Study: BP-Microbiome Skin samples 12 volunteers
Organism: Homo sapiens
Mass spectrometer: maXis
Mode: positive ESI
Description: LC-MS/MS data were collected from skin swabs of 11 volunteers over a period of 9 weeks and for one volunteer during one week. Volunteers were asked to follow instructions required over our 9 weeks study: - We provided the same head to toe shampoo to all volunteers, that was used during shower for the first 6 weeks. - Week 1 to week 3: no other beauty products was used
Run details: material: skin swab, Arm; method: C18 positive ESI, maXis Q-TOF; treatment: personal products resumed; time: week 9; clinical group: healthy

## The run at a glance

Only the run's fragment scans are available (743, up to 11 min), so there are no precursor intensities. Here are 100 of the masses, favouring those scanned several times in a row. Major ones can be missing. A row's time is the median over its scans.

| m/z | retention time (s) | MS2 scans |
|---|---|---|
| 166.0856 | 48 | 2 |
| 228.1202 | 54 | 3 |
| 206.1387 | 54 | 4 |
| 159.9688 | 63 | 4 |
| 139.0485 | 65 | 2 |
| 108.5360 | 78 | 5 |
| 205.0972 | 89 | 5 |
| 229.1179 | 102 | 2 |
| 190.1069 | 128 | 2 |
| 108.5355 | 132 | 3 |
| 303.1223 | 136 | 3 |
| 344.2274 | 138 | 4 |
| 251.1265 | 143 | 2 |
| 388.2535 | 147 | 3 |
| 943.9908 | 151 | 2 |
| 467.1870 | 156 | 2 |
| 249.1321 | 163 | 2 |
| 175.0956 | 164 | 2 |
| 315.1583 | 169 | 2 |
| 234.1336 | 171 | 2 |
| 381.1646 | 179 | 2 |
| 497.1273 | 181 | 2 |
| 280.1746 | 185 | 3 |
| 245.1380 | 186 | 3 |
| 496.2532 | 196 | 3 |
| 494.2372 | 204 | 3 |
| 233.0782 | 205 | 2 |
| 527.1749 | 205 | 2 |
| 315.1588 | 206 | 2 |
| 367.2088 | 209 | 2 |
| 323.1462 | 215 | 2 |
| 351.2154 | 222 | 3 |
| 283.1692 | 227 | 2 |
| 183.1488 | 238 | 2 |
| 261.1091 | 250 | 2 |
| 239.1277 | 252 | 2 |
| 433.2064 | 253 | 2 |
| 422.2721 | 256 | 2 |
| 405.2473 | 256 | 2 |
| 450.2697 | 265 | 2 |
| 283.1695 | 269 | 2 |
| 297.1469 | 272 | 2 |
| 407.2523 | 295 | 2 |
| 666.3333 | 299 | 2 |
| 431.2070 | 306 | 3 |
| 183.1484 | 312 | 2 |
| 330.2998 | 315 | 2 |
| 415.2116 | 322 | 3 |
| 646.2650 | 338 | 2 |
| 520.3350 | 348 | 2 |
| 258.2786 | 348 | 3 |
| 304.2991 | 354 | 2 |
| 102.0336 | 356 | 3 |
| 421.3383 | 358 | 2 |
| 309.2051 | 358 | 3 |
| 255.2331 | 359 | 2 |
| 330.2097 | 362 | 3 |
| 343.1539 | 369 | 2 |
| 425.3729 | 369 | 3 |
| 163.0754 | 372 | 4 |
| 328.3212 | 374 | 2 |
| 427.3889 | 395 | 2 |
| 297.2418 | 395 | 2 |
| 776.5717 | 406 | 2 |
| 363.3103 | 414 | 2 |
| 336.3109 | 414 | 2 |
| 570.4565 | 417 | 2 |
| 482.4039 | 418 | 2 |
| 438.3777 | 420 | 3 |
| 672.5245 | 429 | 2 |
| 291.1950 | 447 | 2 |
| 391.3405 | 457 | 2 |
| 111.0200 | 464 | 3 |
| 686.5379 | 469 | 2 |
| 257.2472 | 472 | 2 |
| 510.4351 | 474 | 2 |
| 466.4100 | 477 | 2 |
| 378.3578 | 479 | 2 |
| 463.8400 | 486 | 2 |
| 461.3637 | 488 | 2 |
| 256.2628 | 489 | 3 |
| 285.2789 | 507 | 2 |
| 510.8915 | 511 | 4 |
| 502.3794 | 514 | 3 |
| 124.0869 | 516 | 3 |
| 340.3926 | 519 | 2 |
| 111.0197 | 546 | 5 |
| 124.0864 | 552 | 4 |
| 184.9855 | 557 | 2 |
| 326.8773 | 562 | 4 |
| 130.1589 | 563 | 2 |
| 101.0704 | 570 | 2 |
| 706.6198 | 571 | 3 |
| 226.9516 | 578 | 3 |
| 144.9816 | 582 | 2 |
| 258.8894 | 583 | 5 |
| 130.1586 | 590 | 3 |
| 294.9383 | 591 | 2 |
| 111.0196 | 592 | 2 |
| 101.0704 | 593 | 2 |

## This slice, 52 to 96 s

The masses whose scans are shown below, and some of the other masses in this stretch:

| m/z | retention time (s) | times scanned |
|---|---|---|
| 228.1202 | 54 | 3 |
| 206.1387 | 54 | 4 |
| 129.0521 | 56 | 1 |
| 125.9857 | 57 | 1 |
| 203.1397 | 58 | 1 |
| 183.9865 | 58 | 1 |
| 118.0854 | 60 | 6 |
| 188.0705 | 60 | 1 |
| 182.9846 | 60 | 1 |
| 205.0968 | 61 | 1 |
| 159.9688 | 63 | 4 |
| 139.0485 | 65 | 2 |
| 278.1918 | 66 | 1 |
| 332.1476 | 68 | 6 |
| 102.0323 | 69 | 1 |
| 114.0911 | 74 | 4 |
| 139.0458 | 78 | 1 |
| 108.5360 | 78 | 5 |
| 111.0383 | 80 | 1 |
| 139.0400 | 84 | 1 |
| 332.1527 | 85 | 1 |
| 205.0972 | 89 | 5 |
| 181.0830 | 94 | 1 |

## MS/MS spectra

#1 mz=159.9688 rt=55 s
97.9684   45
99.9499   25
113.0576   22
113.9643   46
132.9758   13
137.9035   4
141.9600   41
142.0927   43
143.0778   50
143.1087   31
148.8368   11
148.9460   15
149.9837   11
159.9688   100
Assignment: Best ion formula, uncertain: C4H2NO4S+. A better scan would help confirm this.

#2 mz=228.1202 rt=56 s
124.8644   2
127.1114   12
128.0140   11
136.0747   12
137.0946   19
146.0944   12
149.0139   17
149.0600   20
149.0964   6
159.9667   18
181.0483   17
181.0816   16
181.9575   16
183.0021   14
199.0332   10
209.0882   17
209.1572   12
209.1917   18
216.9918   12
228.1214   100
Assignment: Composition C9H19NNaO4+; not identified further. This ion alone may not settle the call.

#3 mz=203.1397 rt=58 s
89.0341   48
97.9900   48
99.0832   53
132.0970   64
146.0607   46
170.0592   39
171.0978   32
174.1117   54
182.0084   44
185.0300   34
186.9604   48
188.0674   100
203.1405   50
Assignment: Composition C9H19N2O3+; not identified further. A better scan would help confirm this. Some main peaks are unassigned, so the spectrum may be mixed.

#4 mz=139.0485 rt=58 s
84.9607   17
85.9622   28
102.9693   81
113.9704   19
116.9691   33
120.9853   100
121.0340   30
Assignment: Likely inorganic or metal-containing ion. A better scan would help confirm this. Estimated probability 0.59.

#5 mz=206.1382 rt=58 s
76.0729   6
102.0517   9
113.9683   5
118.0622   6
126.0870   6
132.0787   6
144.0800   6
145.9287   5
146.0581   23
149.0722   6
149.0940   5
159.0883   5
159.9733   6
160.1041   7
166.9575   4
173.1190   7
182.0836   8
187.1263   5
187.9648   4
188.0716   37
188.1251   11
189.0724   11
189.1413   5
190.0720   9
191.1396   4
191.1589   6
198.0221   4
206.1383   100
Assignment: Composition C9H20NO4+; not identified further. A better scan would help confirm this.

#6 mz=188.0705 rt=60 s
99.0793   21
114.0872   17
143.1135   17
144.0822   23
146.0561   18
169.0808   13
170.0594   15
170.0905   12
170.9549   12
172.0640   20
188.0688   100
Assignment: Best ion formula, uncertain: C11H10NO2+.

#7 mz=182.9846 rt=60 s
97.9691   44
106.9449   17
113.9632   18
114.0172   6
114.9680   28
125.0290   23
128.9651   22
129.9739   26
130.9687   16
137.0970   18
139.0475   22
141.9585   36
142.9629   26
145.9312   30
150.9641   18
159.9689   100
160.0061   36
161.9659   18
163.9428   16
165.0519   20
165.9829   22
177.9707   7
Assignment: Likely inorganic or metal-containing ion. A better scan would help confirm this. Estimated probability 0.78.

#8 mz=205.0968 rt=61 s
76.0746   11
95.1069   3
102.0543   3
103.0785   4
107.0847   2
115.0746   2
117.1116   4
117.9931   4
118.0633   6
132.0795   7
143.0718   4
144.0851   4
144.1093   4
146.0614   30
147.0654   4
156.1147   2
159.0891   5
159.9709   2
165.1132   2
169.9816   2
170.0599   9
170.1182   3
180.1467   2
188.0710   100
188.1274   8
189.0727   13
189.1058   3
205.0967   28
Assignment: Likely Tryptophan, NC(Cc1c[nH]c2ccccc12)C(=O)O (C11H12N2O2, [M+H]+). Estimated probability 0.81. Class: Indoles and derivatives.
Candidates for C11H12N2O2 [M+H]+, with the chance of each: Tryptophan, NC(Cc1c[nH]c2ccccc12)C(=O)O 0.81; not listed 0.19
Annotated peaks: m/z 132.0795 C9H10N+; m/z 146.0614 C9H8NO+; m/z 170.0599 C11H8NO+; m/z 188.0710 C11H10NO2+; m/z 205.0967 C11H13N2O2+ precursor

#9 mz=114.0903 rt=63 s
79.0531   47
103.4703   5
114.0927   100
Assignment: Composition C6H12NO+; not identified further. A better scan would help confirm this. Estimated probability 0.98.
Annotated peaks: m/z 79.0531 C6H7+; m/z 114.0927 C6H12NO+ precursor

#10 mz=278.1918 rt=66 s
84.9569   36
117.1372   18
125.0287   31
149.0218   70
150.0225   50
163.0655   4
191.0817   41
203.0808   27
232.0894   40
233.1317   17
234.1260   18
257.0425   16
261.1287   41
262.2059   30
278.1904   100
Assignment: Best ion formula, uncertain: C20H24N+. A better scan would help confirm this. Some main peaks are unassigned, so the spectrum may be mixed.

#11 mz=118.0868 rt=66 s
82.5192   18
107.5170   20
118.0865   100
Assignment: Composition C5H12NO2+; not identified further. A better scan would help confirm this.

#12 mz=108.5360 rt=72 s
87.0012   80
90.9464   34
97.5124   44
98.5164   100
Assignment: Likely inorganic or metal-containing ion. A better scan would help confirm this. Estimated probability 0.78.

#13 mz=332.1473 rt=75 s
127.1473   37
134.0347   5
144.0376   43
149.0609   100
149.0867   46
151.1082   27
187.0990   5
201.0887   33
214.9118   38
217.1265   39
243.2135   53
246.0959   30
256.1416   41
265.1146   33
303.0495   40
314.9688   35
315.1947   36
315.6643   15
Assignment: Best ion formula, uncertain: C18H22NO5+. A better scan would help confirm this. Some main peaks are unassigned, so the spectrum may be mixed.

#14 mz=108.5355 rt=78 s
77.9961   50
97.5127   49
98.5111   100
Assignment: Likely inorganic or metal-containing ion. A better scan would help confirm this. Estimated probability 0.76.

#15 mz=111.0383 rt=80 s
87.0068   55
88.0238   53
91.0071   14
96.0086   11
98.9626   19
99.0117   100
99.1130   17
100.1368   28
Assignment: Unassigned.

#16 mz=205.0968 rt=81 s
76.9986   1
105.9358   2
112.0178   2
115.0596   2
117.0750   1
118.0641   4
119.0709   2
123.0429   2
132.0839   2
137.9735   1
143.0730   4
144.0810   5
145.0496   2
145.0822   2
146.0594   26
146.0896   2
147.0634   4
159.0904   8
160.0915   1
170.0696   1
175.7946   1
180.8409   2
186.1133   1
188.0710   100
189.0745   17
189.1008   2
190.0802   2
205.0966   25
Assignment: Likely Tryptophan, NC(Cc1c[nH]c2ccccc12)C(=O)O (C11H12N2O2, [M+H]+). Estimated probability 0.83. Class: Indoles and derivatives.
Candidates for C11H12N2O2 [M+H]+, with the chance of each: Tryptophan, NC(Cc1c[nH]c2ccccc12)C(=O)O 0.83; not listed 0.17
Annotated peaks: m/z 144.0810 C10H10N+; m/z 146.0594 C9H8NO+; m/z 159.0904 C10H11N2+ tryptophan immonium; m/z 188.0710 C11H10NO2+; m/z 205.0966 C11H13N2O2+ precursor

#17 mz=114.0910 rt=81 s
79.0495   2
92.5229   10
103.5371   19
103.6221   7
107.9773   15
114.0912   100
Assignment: Best ion formula, uncertain: C6H12NO+. A better scan would help confirm this.

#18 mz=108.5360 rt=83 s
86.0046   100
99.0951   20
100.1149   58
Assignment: Likely inorganic or metal-containing ion. A better scan would help confirm this. Estimated probability 0.76.

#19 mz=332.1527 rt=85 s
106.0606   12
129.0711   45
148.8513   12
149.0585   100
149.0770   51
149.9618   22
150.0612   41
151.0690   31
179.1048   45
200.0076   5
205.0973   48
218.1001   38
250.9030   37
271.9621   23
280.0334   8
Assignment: Composition C18H22NO5+; not identified further. A better scan would help confirm this. Some main peaks are unassigned, so the spectrum may be mixed.

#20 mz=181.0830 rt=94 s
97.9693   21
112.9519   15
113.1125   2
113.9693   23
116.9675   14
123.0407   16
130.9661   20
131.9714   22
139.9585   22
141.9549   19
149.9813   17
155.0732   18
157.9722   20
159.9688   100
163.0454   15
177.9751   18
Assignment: Best ion formula, uncertain: C8H14NaO3+. This ion alone may not settle the call. Some main peaks are unassigned, so the spectrum may be mixed.

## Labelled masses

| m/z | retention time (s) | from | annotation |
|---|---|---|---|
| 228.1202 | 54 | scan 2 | probably C9H19NNaO4+ |
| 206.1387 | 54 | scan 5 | probably C9H20NO4+ |
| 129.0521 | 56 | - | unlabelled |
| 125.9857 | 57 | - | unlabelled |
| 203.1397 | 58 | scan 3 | probably C9H19N2O3+ (the spectrum may be mixed) |
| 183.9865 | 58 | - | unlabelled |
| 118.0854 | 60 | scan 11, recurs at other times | probably C5H12NO2+ (perhaps background, or a peak's tail) |
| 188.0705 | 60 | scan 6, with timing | probably [M+H-NH3]+ of the molecule that gives 205.0968 (likely Tryptophan) |
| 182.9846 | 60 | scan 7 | probably an inorganic or metal-containing ion |
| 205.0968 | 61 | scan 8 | likely Tryptophan, C11H12N2O2 [M+H]+ |
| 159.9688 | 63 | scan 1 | tentatively C4H2NO4S+ |
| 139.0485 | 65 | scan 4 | probably an inorganic or metal-containing ion |
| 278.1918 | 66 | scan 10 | tentatively C20H24N+ (the spectrum may be mixed) |
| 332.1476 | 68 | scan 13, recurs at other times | tentatively C18H22NO5+ (the spectrum may be mixed) (perhaps background, or a peak's tail) |
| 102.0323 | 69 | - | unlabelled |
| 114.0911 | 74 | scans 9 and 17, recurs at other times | probably C6H12NO+ (perhaps background, or a peak's tail) |
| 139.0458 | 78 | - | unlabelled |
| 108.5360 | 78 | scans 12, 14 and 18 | probably an inorganic or metal-containing ion |
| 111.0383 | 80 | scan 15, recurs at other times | unlabelled (perhaps background, or a peak's tail) |
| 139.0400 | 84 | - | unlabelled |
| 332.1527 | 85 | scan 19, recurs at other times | probably C18H22NO5+ (the spectrum may be mixed) (perhaps background, or a peak's tail) |
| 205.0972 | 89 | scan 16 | likely Tryptophan, C11H12N2O2 [M+H]+ |
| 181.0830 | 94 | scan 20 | tentatively C8H14NaO3+ (the spectrum may be mixed) |

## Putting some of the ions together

- At 61 s, 2 masses probably come from one molecule, likely Tryptophan (C11H12N2O2): 205.0968 [M+H]+ and 188.0705 [M+H-NH3]+.